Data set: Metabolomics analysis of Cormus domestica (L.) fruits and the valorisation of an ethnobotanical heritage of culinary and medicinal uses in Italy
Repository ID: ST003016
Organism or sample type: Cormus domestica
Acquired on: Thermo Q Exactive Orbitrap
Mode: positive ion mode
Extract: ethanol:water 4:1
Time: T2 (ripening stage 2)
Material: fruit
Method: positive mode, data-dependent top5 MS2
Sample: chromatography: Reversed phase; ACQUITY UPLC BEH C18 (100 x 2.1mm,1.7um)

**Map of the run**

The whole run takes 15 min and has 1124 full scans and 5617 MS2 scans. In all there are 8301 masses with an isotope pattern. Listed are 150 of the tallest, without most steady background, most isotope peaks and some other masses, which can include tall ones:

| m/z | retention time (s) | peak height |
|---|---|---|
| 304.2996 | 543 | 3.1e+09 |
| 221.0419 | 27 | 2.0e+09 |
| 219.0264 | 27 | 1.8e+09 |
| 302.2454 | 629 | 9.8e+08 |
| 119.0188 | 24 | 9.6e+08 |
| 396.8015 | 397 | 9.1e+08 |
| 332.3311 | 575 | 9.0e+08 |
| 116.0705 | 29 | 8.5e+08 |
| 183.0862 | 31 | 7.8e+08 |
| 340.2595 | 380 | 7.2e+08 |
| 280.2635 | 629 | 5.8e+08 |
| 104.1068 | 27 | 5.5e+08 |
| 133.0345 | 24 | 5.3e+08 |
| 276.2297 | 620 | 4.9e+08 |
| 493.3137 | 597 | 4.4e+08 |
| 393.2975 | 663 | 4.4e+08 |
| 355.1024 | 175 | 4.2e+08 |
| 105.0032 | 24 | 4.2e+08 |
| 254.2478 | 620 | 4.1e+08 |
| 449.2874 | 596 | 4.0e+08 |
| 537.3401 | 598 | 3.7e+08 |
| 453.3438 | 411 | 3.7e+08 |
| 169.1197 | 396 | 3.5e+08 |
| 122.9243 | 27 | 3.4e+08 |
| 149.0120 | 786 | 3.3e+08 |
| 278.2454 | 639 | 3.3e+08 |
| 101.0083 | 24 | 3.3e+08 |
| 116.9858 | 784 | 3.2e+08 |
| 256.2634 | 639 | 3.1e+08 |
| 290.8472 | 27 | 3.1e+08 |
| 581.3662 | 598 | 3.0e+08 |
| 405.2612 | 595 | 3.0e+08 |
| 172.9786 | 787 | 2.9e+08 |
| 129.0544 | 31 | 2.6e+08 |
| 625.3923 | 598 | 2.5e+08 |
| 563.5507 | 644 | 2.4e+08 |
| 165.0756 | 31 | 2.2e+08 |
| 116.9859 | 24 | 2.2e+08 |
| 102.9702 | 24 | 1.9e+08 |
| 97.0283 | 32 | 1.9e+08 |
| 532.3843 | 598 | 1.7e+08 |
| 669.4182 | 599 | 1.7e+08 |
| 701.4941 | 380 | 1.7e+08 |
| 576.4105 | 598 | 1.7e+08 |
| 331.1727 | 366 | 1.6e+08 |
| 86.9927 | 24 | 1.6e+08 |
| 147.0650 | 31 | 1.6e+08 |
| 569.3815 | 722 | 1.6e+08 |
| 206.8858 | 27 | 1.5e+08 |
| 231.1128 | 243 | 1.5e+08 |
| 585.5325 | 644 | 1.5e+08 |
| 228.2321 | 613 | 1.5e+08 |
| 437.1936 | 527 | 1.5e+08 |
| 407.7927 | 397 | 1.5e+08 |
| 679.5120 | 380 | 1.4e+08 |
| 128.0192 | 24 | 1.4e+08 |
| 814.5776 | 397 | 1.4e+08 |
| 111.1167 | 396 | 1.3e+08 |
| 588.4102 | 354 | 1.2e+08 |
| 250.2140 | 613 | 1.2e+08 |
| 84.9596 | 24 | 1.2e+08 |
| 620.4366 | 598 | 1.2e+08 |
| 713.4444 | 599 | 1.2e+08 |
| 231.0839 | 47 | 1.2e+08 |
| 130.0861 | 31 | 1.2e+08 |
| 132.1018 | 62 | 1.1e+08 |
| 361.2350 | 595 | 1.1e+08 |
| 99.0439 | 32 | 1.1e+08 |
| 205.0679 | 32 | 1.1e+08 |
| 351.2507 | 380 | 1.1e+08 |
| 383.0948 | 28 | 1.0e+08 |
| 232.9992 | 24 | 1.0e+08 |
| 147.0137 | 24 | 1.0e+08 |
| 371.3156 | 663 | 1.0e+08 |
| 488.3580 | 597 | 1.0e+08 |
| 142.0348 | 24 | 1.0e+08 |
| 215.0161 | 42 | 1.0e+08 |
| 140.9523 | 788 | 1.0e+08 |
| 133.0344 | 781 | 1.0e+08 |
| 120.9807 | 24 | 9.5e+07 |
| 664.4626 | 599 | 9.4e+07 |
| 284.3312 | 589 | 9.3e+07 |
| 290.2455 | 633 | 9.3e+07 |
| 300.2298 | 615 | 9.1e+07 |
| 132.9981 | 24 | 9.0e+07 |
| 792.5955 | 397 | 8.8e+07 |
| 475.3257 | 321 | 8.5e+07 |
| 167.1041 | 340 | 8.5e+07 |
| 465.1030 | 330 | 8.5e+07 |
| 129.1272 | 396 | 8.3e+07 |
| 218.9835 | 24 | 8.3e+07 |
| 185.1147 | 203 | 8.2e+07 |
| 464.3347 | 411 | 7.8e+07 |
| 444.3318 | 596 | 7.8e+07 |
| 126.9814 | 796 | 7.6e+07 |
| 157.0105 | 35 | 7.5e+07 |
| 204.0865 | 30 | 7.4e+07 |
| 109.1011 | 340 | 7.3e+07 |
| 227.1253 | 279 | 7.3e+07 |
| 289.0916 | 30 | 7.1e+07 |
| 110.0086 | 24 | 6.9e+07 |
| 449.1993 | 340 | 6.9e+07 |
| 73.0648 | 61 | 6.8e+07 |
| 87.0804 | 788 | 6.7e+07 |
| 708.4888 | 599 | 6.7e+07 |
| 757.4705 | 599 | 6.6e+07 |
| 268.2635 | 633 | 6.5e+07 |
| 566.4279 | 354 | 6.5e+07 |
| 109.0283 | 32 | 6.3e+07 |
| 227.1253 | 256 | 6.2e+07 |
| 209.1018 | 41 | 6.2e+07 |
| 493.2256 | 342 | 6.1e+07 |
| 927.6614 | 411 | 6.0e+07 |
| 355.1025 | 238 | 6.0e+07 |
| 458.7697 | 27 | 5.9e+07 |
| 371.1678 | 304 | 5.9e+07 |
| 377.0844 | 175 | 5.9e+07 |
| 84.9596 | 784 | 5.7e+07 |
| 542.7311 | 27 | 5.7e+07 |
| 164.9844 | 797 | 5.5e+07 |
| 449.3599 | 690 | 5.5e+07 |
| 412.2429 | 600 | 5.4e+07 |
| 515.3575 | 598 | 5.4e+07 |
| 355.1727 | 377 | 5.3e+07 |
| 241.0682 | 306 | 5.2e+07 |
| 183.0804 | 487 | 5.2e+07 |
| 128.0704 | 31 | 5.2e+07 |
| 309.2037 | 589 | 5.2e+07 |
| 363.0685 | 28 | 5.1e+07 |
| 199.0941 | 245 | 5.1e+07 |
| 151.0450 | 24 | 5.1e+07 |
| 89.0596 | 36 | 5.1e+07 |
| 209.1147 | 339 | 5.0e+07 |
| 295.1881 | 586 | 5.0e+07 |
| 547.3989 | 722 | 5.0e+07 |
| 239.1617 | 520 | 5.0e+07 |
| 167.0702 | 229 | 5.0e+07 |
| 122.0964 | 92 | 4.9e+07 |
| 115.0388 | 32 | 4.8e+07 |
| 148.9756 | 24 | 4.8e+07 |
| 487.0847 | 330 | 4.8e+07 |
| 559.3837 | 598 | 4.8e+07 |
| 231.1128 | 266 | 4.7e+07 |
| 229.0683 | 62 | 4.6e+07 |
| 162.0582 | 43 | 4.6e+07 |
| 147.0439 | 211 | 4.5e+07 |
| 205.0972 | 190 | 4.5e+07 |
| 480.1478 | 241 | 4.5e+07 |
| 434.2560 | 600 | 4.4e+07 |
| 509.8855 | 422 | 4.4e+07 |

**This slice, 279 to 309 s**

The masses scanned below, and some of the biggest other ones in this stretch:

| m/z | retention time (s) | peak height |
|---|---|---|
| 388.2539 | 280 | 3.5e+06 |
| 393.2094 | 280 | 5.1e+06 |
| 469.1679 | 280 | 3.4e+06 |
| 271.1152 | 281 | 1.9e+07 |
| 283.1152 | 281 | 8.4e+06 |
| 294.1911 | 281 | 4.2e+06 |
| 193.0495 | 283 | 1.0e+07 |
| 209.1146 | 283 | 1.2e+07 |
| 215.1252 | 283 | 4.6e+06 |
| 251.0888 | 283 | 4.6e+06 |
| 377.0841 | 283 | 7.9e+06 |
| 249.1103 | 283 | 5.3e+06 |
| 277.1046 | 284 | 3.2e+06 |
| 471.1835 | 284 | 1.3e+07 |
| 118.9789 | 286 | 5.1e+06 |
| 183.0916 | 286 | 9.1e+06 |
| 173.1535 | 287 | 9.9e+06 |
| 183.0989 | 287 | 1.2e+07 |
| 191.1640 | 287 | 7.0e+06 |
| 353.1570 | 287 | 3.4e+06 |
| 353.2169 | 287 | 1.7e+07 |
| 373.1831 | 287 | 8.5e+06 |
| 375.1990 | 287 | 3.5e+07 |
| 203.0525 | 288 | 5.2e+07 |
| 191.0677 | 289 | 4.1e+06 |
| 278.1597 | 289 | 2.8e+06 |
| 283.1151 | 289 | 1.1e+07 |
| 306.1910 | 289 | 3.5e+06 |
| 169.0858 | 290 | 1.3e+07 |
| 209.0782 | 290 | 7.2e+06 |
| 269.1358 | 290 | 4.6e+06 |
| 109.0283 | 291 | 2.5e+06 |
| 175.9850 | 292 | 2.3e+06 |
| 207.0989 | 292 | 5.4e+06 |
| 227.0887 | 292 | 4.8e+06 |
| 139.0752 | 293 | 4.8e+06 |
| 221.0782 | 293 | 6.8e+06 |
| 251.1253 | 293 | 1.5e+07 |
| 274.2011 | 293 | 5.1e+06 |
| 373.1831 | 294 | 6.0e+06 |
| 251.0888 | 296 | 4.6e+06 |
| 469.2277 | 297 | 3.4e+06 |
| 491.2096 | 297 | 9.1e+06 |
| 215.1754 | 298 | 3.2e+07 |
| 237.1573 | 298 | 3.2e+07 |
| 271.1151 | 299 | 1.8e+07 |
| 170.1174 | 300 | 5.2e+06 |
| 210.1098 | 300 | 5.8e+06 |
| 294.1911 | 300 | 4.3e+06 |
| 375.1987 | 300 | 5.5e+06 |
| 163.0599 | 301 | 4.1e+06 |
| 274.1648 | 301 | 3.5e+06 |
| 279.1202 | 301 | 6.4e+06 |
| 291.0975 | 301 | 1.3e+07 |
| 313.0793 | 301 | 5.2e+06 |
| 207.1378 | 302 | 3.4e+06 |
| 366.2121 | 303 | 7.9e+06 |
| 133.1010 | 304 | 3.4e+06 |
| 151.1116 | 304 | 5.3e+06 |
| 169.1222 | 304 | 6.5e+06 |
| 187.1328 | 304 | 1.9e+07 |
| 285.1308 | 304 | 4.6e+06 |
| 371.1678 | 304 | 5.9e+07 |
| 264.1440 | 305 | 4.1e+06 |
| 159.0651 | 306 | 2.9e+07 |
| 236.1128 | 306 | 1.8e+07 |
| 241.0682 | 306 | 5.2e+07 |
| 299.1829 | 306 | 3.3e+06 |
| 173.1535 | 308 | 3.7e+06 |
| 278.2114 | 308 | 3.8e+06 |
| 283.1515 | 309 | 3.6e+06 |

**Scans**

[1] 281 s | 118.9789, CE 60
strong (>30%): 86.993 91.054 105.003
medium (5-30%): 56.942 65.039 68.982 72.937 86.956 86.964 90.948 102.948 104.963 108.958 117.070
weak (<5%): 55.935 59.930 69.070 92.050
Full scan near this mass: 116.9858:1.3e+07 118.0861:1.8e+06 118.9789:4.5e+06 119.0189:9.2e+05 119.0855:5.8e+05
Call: Mass differences fit C2H4 to 90.948, C2H6O to 72.937. No formula scored well. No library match.

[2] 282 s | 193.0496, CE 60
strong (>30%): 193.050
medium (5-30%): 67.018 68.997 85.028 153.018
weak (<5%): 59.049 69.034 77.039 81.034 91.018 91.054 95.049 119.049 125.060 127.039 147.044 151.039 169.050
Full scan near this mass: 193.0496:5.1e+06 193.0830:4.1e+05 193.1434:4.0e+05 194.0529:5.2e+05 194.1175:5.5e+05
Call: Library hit: Noreugenin; C10H8O4; [M+H]+; Cc1cc(=O)c2c(O)cc(O)cc2o1. Compound class: Benzopyrans.
Peak assignments: 193.050 = C10H9O4+ (precursor) | 153.018 = C7H5O4+ | 151.039 = C8H7O3+ | 147.044 = C9H7O2+ | 127.039 = C6H7O3+ | 119.049 = C8H7O+ | 95.049 = C6H7O+ | 91.054 = C7H7+ | 85.028 = C4H5O2+ | 81.034 = C5H5O+ | 77.039 = C6H5+ phenyl | 69.034 = C4H5O+ | 68.997 = C3HO2+ | 67.018 = C4H3O+

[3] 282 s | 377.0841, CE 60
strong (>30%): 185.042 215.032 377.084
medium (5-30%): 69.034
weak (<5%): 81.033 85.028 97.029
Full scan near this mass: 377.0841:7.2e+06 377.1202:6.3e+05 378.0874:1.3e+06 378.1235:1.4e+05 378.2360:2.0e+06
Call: C16H18NaO9+; most likely C16H18O9 as [M+Na]+. No structure assigned. Estimated probability 0.98.
Peak assignments: 377.084 = C16H18NaO9+ (precursor) | 215.032 = C10H8NaO4+ | 185.042 = C6H10NaO5+ | 85.028 = C4H5O2+ | 69.034 = C4H5O+

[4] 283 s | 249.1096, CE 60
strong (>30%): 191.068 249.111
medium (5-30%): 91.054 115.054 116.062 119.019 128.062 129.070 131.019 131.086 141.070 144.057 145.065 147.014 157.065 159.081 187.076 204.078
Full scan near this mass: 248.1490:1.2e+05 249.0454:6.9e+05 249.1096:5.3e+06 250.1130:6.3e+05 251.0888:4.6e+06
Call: C12H18NaO4+; most likely C12H18O4 as [M+Na]+. No structure assigned. This scan alone may not settle the call. Estimated probability 0.82.
Peak assignments: 249.111 = C12H18NaO4+ (precursor) | 191.068 = C9H12NaO3+ | 159.081 = C11H11O+ | 157.065 = C11H9O+ | 145.065 = C10H9O+ | 144.057 = C10H8O+• | 141.070 = C11H9+ | 131.086 = C10H11+ | 129.070 = C10H9+ | 128.062 = C10H8+• | 116.062 = C9H8+• | 115.054 = C9H7+ | 91.054 = C7H7+
Structure candidates for C12H18O4 [M+Na]+, most likely first: CC(=O)CC1CCC2OC3COCC2(C3)O1, p=12% | CC1(C)OC2CC3CC(=O)OC3CC2(C)O1, p=6% | CC1(C)OC2C(O1)C1(C)CC(=O)CC2(C)O1, p=4% | CC1(C)OC2C=CC3OC(C)(C)OC3C2O1, p=3% | not listed, p=75%

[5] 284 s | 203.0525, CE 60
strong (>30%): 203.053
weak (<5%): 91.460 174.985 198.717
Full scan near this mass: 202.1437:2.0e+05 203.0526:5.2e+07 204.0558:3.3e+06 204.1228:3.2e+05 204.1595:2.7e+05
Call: Ion formula probably C6H12NaO6+. This scan alone may not settle the call.

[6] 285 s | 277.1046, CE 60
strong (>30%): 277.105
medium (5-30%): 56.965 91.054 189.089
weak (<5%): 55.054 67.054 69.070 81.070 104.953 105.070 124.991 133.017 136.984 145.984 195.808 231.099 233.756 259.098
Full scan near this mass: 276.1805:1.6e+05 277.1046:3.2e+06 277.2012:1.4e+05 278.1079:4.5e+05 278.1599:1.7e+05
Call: Ion formula probably C13H18NaO5+. Estimated probability 0.74.
Peak assignments: 277.105 = C13H18NaO5+ (precursor) | 231.099 = C12H16NaO3+ | 189.089 = C10H14NaO2+ | 136.984 = C4H2NaO4+ | 105.070 = C8H9+ | 91.054 = C7H7+ | 81.070 = C6H9+ | 69.070 = C5H9+ | 67.054 = C5H7+ | 55.054 = C4H7+

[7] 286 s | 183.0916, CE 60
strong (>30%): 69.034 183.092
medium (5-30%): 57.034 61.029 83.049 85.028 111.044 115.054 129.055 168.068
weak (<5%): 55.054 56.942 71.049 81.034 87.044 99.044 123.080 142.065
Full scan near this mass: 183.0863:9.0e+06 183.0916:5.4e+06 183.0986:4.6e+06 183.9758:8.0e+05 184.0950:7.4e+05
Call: Ion formula probably C12H11N2+. The call may need more than this one scan. The spectrum may be mixed.

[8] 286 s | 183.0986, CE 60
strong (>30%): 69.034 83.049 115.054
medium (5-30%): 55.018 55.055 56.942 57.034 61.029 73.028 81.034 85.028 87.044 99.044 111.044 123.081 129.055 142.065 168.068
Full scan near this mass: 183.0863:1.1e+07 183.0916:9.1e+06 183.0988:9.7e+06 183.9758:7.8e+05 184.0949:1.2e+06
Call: Fragments with one fitting formula: 111.044 C6H7O2+, 87.044 C4H7O2+, 73.028 C3H5O2+, 61.029 C2H5O2+, 57.034 C3H5O+, 55.055 C4H7+. No formula scored well. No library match. The spectrum may be mixed.

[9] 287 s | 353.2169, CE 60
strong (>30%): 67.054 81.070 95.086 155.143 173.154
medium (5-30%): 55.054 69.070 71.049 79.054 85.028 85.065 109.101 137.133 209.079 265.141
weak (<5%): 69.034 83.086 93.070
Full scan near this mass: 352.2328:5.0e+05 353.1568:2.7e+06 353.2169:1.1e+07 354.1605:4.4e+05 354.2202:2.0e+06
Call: C16H33O8+; most likely C16H32O8 as [M+H]+. No structure assigned. Estimated probability 0.99. Likely class: Fatty Acyls.
Peak assignments: 173.154 = C10H21O2+ | 155.143 = C10H19O+ | 137.133 = C10H17+ | 109.101 = C8H13+ | 95.086 = C7H11+ | 93.070 = C7H9+ | 85.065 = C5H9O+ | 85.028 = C4H5O2+ | 81.070 = C6H9+ | 79.054 = C6H7+ | 71.049 = C4H7O+ | 69.070 = C5H9+ | 69.034 = C4H5O+ | 67.054 = C5H7+ | 55.054 = C4H7+

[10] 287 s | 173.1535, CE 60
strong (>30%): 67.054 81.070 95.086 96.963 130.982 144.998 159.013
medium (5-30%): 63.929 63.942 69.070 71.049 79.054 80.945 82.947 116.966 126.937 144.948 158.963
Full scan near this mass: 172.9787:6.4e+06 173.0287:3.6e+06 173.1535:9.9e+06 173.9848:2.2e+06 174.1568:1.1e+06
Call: Elutes with scan 9, which has this ion among its fragments, so it may be a piece formed before the scan. Without that clue: C10H21O2+; most likely C10H20O2 as [M+H]+. No structure assigned. Much of the strong signal is not assigned to this ion. The spectrum may be mixed.

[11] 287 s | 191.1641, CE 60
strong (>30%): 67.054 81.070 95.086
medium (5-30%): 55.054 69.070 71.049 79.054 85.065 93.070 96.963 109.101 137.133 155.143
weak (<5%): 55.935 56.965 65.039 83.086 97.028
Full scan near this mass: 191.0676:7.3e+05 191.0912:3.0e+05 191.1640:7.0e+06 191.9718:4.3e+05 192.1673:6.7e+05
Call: C10H23O3+; most likely C10H22O3 as [M+H]+. No structure assigned. Estimated probability 0.99.
Peak assignments: 155.143 = C10H19O+ | 137.133 = C10H17+ | 109.101 = C8H13+ | 95.086 = C7H11+ | 93.070 = C7H9+ | 85.065 = C5H9O+ | 81.070 = C6H9+ | 79.054 = C6H7+ | 71.049 = C4H7O+ | 69.070 = C5H9+ | 67.054 = C5H7+ | 55.054 = C4H7+

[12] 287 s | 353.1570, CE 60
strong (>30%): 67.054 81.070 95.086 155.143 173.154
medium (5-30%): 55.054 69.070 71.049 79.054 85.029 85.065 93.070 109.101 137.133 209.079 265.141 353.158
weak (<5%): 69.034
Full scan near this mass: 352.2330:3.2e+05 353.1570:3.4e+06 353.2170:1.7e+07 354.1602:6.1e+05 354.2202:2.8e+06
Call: Ion formula probably C16H26NaO7+. The call may need more than this one scan. Estimated probability 0.51. The spectrum may be mixed.
Peak assignments: 353.158 = C16H26NaO7+ (precursor) | 265.141 = C13H22NaO4+ | 209.079 = C9H14NaO4+ | 173.154 = C10H21O2+ | 155.143 = C10H19O+ | 137.133 = C10H17+ | 109.101 = C8H13+ | 95.086 = C7H11+ | 93.070 = C7H9+ | 85.065 = C5H9O+ | 85.029 = C4H5O2+ | 81.070 = C6H9+ | 79.054 = C6H7+ | 71.049 = C4H7O+ | 69.070 = C5H9+ | 67.054 = C5H7+ | 55.054 = C4H7+

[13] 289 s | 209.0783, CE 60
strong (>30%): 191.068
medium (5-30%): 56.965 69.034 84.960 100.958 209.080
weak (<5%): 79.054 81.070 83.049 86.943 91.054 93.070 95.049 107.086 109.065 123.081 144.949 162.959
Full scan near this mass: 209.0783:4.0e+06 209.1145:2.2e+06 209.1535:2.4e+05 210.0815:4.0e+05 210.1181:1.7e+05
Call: Ion formula probably C9H14NaO4+. Estimated probability 0.53.
Peak assignments: 209.080 = C9H14NaO4+ (precursor) | 191.068 = C9H12NaO3+ | 93.070 = C7H9+ | 91.054 = C7H7+ | 69.034 = C4H5O+

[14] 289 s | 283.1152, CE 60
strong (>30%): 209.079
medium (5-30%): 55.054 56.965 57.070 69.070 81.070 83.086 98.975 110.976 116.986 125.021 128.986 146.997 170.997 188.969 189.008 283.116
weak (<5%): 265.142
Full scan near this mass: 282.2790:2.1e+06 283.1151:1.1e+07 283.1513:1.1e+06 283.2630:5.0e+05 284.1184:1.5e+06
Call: C12H20NaO6+; most likely C12H20O6 as [M+Na]+. No structure assigned. Estimated probability 0.82.
Peak assignments: 283.116 = C12H20NaO6+ (precursor) | 209.079 = C9H14NaO4+ | 125.021 = C4H6NaO3+ | 83.086 = C6H11+ | 81.070 = C6H9+ | 69.070 = C5H9+ | 57.070 = C4H9+ | 55.054 = C4H7+

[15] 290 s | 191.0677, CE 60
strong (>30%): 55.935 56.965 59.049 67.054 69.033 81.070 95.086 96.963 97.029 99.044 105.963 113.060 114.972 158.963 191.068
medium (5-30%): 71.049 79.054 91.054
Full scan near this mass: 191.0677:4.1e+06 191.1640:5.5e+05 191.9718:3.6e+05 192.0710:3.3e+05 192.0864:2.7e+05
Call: C9H12NaO3+; most likely C9H12O3 as [M+Na]+. No structure assigned. This ion alone may not settle the call. Estimated probability 0.78.
Peak assignments: 191.068 = C9H12NaO3+ (precursor) | 113.060 = C6H9O2+ | 99.044 = C5H7O2+ | 97.029 = C5H5O2+ | 95.086 = C7H11+ | 91.054 = C7H7+ | 81.070 = C6H9+ | 79.054 = C6H7+ | 71.049 = C4H7O+ | 69.033 = C4H5O+ | 67.054 = C5H7+ | 59.049 = C3H7O+

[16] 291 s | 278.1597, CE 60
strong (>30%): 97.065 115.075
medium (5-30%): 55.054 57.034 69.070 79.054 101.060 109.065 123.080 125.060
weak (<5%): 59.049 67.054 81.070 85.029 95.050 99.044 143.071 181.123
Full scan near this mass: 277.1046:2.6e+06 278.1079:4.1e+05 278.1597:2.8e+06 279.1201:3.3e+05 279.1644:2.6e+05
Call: Comes out with scan 14, and together they fit one molecule, C12H20O6, as [M+Na]+ there and [M+NH4]+ here. That would make the ion C12H24NO6+.
Peak assignments: 143.071 = C7H11O3+ | 125.060 = C7H9O2+ | 123.080 = C8H11O+ | 115.075 = C6H11O2+ | 109.065 = C7H9O+ | 101.060 = C5H9O2+ | 97.065 = C6H9O+ | 81.070 = C6H9+ | 79.054 = C6H7+ | 69.070 = C5H9+ | 59.049 = C3H7O+ | 57.034 = C3H5O+ | 55.054 = C4H7+

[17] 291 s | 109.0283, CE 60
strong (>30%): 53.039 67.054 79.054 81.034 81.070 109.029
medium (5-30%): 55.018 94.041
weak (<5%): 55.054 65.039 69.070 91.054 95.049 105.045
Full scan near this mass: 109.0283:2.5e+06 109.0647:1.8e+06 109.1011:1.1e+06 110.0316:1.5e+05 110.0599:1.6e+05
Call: Composition C6H5O2+; not identified further. Estimated probability 1.00.
Peak assignments: 109.029 = C6H5O2+ (precursor) | 81.034 = C5H5O+ | 65.039 = C5H5+ | 55.018 = C3H3O+ | 53.039 = C4H5+
Structure candidates, most likely first: 5-Hydroxymethyl-2-furancarboxaldehyde, O=Cc1ccc(CO)o1 as [M+H-H2O]+, p=21% | 1,4-benzoquinone, O=C1C=CC(=O)C=C1 as [M+H]+, p=4% | not listed, p=75%

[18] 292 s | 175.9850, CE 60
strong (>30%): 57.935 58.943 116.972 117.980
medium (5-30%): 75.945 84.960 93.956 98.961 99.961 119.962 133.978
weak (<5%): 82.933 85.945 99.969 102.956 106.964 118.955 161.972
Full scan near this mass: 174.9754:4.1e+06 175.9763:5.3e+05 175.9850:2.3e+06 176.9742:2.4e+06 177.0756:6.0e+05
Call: Likely inorganic or metal-containing ion. Estimated probability 0.80.

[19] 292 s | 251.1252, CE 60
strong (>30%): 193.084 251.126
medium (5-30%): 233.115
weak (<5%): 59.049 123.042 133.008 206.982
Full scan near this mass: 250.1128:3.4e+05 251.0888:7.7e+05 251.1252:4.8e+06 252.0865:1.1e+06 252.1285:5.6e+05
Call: C12H20NaO4+; most likely C12H20O4 as [M+Na]+. No structure assigned. Estimated probability 0.73.
Peak assignments: 251.126 = C12H20NaO4+ (precursor) | 233.115 = C12H18NaO3+ | 193.084 = C9H14NaO3+

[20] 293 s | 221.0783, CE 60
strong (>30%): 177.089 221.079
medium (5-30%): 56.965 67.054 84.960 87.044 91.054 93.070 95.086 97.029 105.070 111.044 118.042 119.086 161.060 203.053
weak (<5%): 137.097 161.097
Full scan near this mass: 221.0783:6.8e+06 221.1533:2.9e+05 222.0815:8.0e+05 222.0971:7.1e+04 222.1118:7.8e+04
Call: C10H14NaO4+; most likely C10H14O4 as [M+Na]+. No structure assigned. Estimated probability 0.96.
Peak assignments: 221.079 = C10H14NaO4+ (precursor) | 177.089 = C9H14NaO2+ | 161.060 = C10H9O2+ | 137.097 = C9H13O+ | 119.086 = C9H11+ | 111.044 = C6H7O2+ | 105.070 = C8H9+ | 97.029 = C5H5O2+ | 95.086 = C7H11+ | 93.070 = C7H9+ | 91.054 = C7H7+ | 87.044 = C4H7O2+ | 67.054 = C5H7+

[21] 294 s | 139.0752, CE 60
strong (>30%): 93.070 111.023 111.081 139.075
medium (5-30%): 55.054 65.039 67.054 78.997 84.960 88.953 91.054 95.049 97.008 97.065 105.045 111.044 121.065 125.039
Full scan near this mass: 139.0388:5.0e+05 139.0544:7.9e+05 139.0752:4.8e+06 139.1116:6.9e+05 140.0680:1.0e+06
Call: Composition C8H11O2+; not identified further. Estimated probability 0.98.
Peak assignments: 139.075 = C8H11O2+ (precursor) | 121.065 = C8H9O+ | 111.081 = C7H11O+ | 111.044 = C6H7O2+ | 97.065 = C6H9O+ | 95.049 = C6H7O+ | 93.070 = C7H9+ | 91.054 = C7H7+ | 67.054 = C5H7+ | 65.039 = C5H5+ | 55.054 = C4H7+

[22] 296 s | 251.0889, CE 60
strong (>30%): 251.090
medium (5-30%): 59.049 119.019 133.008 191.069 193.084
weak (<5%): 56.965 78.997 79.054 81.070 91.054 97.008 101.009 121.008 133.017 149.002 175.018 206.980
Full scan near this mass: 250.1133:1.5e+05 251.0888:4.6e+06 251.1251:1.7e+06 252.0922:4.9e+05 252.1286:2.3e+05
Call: Composition C11H16NaO5+; not identified further. This ion alone may not settle the call.

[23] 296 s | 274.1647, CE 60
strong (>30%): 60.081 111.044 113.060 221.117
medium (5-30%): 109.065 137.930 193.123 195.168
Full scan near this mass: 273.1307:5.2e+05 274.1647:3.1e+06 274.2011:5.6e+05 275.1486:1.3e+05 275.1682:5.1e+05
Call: Ion formula probably C13H24NO5+. Estimated probability 0.77.
Peak assignments: 221.117 = C13H17O3+ | 193.123 = C12H17O2+ | 113.060 = C6H9O2+ | 111.044 = C6H7O2+ | 109.065 = C7H9O+ | 60.081 = C3H10N+

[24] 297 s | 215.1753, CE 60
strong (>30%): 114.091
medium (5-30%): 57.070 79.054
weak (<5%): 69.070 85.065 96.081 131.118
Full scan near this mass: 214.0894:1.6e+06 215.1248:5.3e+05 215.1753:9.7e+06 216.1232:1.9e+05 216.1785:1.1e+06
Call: C11H23N2O2+; most likely C11H22N2O2 as [M+H]+. No structure assigned. Estimated probability 0.99. Likely class: Fatty Acyls.
Peak assignments: 131.118 = C6H15N2O+ | 114.091 = C6H12NO+ | 79.054 = C6H7+ | 69.070 = C5H9+ | 57.070 = C4H9+
Structure candidates for C11H22N2O2 [M+H]+, most likely first: 6-(pentanoylamino)hexanamide, CCCCC(=O)NCCCCCC(N)=O, p=43% | not listed, p=57%

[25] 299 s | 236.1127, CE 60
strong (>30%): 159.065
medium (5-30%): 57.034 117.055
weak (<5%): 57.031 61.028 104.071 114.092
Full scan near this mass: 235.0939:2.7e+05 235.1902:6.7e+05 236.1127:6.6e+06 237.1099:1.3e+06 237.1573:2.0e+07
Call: Likely triacetin, CC(=O)OCC(COC(C)=O)OC(C)=O (C9H14O6, [M+NH4]+). Estimated probability 0.87.
Peak assignments: 159.065 = C7H11O4+ | 117.055 = C5H9O3+ | 57.034 = C3H5O+
Structure candidates for C9H14O6 [M+NH4]+, most likely first: triacetin, CC(=O)OCC(COC(C)=O)OC(C)=O, p=87% | not listed, p=13%

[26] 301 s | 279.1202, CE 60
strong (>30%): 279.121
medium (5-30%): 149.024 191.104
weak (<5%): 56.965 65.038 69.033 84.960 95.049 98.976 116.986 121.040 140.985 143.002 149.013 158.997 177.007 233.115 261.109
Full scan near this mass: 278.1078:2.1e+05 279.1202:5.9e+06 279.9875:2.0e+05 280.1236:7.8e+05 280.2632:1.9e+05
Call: Composition C13H20NaO5+; not identified further. This ion alone may not settle the call. Estimated probability 0.98.
Peak assignments: 279.121 = C13H20NaO5+ (precursor) | 261.109 = C13H18NaO4+ | 233.115 = C12H18NaO3+ | 191.104 = C10H16NaO2+ | 149.024 = C8H5O3+ | 95.049 = C6H7O+ | 69.033 = C4H5O+ | 65.038 = C5H5+

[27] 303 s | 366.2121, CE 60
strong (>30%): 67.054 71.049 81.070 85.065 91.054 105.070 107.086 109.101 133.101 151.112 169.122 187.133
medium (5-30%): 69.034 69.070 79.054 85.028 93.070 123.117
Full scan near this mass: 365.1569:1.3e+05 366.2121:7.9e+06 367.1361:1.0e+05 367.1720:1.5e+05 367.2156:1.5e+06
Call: C16H32NO8+; most likely C16H28O8 as [M+NH4]+. No structure assigned. Estimated probability 0.98.
Peak assignments: 187.133 = C10H19O3+ | 169.122 = C10H17O2+ | 151.112 = C10H15O+ | 133.101 = C10H13+ | 123.117 = C9H15+ | 109.101 = C8H13+ | 107.086 = C8H11+ | 105.070 = C8H9+ | 93.070 = C7H9+ | 91.054 = C7H7+ | 85.065 = C5H9O+ | 85.028 = C4H5O2+ | 81.070 = C6H9+ | 79.054 = C6H7+ | 71.049 = C4H7O+ | 69.070 = C5H9+ | 69.034 = C4H5O+ | 67.054 = C5H7+

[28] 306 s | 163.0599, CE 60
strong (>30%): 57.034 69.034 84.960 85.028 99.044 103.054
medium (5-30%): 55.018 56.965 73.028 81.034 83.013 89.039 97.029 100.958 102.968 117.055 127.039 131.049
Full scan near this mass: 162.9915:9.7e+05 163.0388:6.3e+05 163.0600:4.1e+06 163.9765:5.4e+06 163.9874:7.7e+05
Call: Composition C6H11O5+; not identified further. Estimated probability 1.00.
Peak assignments: 127.039 = C6H7O3+ | 117.055 = C5H9O3+ | 99.044 = C5H7O2+ | 97.029 = C5H5O2+ | 85.028 = C4H5O2+ | 83.013 = C4H3O2+ | 81.034 = C5H5O+ | 73.028 = C3H5O2+ | 69.034 = C4H5O+ | 57.034 = C3H5O+ | 55.018 = C3H3O+

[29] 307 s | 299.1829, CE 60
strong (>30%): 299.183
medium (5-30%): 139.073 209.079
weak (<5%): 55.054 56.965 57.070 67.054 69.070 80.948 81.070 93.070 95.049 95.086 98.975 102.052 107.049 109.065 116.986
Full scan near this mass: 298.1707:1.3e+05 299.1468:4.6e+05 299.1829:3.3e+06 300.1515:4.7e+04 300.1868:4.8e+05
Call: Fragments with one fitting formula: 95.086 C7H11+, 95.049 C6H7O+, 93.070 C7H9+, 81.070 C6H9+, 69.070 C5H9+, 67.054 C5H7+, 57.070 C4H9+, 55.054 C4H7+. Candidate ion formulas, none certain: C14H28NaO5+ 0.17. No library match.

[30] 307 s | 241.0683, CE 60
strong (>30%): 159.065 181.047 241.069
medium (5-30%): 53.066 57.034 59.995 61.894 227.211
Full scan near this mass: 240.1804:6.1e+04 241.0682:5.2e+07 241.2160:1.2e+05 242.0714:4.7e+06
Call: Elutes with scan 25, and the two masses fit one molecule, C9H14O6, as [M+NH4]+ there and [M+Na]+ here. Best structure, with high confidence: triacetin, CC(=O)OCC(COC(C)=O)OC(C)=O (C9H14O6, [M+Na]+). Estimated probability 0.92. Likely class: Glycerolipids.
Peak assignments: 241.069 = C9H14NaO6+ (precursor) | 181.047 = C7H10NaO4+ | 159.065 = C7H11O4+ | 57.034 = C3H5O+
Structure candidates for C9H14O6 [M+Na]+, most likely first: triacetin, CC(=O)OCC(COC(C)=O)OC(C)=O, p=92% | not listed, p=8%

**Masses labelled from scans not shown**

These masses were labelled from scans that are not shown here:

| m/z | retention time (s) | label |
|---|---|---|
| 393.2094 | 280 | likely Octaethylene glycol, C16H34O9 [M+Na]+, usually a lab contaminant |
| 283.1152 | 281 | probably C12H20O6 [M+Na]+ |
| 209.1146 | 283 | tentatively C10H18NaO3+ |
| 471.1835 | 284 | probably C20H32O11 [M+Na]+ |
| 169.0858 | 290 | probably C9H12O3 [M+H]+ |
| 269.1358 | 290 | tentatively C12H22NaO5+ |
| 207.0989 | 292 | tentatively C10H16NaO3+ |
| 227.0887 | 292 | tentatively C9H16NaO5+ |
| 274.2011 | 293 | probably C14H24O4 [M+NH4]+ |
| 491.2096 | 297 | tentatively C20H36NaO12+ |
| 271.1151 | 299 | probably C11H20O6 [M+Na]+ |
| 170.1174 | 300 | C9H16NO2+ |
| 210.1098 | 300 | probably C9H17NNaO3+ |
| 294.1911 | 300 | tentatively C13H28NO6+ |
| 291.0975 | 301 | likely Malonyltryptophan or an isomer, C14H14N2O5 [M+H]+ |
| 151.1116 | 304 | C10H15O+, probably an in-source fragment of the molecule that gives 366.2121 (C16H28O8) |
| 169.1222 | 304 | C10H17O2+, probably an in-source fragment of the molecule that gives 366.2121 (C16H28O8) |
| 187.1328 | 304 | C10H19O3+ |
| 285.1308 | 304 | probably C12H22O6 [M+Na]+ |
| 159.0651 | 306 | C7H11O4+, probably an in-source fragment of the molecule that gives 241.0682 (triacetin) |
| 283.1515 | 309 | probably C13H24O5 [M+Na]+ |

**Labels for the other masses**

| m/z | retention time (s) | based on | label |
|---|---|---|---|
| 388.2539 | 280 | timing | probably [M+NH4]+ of the molecule that gives 393.2094 (likely Octaethylene glycol), usually a lab contaminant |
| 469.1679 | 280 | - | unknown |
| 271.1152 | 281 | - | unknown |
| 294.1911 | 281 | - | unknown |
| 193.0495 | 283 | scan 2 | putatively Noreugenin, C10H8O4 [M+H]+ |
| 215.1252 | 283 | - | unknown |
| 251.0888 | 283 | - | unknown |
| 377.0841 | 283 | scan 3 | probably C16H18O9 [M+Na]+ |
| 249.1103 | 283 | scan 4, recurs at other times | probably C12H18O4 [M+Na]+ (perhaps background, or a peak's tail) |
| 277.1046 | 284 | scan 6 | tentatively C13H18NaO5+ |
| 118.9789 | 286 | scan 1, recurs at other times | unknown (perhaps background, or a peak's tail) |
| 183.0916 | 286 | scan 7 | tentatively C12H11N2+ (the spectrum may be mixed) |
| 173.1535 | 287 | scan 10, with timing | C10H21O2+, probably an in-source fragment of the molecule that gives 353.2169 (C16H32O8) |
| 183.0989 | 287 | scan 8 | unknown |
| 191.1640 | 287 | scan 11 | probably C10H22O3 [M+H]+ |
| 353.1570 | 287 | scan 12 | tentatively C16H26NaO7+ (the spectrum may be mixed) |
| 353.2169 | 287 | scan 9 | probably C16H32O8 [M+H]+ |
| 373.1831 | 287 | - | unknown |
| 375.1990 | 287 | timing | probably [M+Na]+ of the molecule that gives 353.2169 (C16H32O8) |
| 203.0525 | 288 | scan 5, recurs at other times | tentatively C6H12NaO6+ (perhaps background, or a peak's tail) |
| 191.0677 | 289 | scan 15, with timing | probably [M+Na]+ of the molecule that gives 169.0858 (C9H12O3) |
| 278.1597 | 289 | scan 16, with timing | probably [M+NH4]+ of the molecule that gives 283.1151 (C12H20O6) |
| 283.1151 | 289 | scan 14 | probably C12H20O6 [M+Na]+ |
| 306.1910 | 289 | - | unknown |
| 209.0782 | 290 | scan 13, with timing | C9H14NaO4+, probably an in-source fragment of the molecule that gives 283.1151 (C12H20O6) |
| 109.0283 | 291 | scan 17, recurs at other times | C6H5O2+ (perhaps background, or a peak's tail) |
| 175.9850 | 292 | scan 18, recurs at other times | probably an inorganic or metal-containing ion (perhaps background, or a peak's tail) |
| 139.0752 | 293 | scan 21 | C8H11O2+ |
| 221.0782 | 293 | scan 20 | probably C10H14O4 [M+Na]+ |
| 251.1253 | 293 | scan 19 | probably C12H20O4 [M+Na]+ |
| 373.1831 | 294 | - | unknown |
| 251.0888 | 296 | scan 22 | probably C11H16NaO5+ |
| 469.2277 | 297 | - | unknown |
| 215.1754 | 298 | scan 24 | probably C11H22N2O2 [M+H]+ |
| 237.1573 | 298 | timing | probably [M+Na]+ of the molecule that gives 215.1754 (C11H22N2O2) |
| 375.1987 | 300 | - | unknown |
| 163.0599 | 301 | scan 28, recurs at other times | C6H11O5+ (perhaps background, or a peak's tail) |
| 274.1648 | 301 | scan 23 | tentatively C13H24NO5+ |
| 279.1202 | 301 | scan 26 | probably C13H20NaO5+ |
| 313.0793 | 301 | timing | probably [M+Na]+ of the molecule that gives 291.0975 (likely Malonyltryptophan or an isomer) |
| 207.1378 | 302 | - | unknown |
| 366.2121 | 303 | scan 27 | probably C16H28O8 [M+NH4]+ |
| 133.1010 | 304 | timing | probably an in-source fragment of the molecule that gives 366.2121 (C16H28O8) |
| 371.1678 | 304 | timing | probably [M+Na]+ of the molecule that gives 366.2121 (C16H28O8) |
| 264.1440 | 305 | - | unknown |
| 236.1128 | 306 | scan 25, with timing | probably [M+NH4]+ of the molecule that gives 241.0682 (triacetin) |
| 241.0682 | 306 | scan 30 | triacetin, C9H14O6 [M+Na]+ |
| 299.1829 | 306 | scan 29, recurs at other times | unknown (perhaps background, or a peak's tail) |
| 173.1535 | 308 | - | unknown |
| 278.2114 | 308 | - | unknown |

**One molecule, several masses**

- At 280 s, 2 masses probably come from one molecule, likely Octaethylene glycol (C16H34O9), usually a lab contaminant: 393.2094 [M+Na]+ and 388.2539 [M+NH4]+.
- At 287 s, 3 masses probably come from one molecule, C16H32O8: 353.2169 [M+H]+, 375.1990 [M+Na]+ and 173.1535 fragment.
- At 289 s, 3 masses probably come from one molecule, C12H20O6: 283.1151 [M+Na]+, 278.1597 [M+NH4]+ and 209.0782 fragment.
- At 290 s, 2 masses probably come from one molecule, C9H12O3: 169.0858 [M+H]+ and 191.0677 [M+Na]+.
- At 298 s, 2 masses probably come from one molecule, C11H22N2O2: 215.1754 [M+H]+ and 237.1573 [M+Na]+.
- At 301 s, 2 masses probably come from one molecule, likely Malonyltryptophan or an isomer (C14H14N2O5): 291.0975 [M+H]+ and 313.0793 [M+Na]+.
- At 303 s, 5 masses probably come from one molecule, C16H28O8: 366.2121 [M+NH4]+, 371.1678 [M+Na]+, 133.1010 fragment, 151.1116 fragment and 169.1222 fragment.
- At 306 s, 3 masses probably come from one molecule, triacetin (C9H14O6): 241.0682 [M+Na]+, 236.1128 [M+NH4]+ and 159.0651 fragment.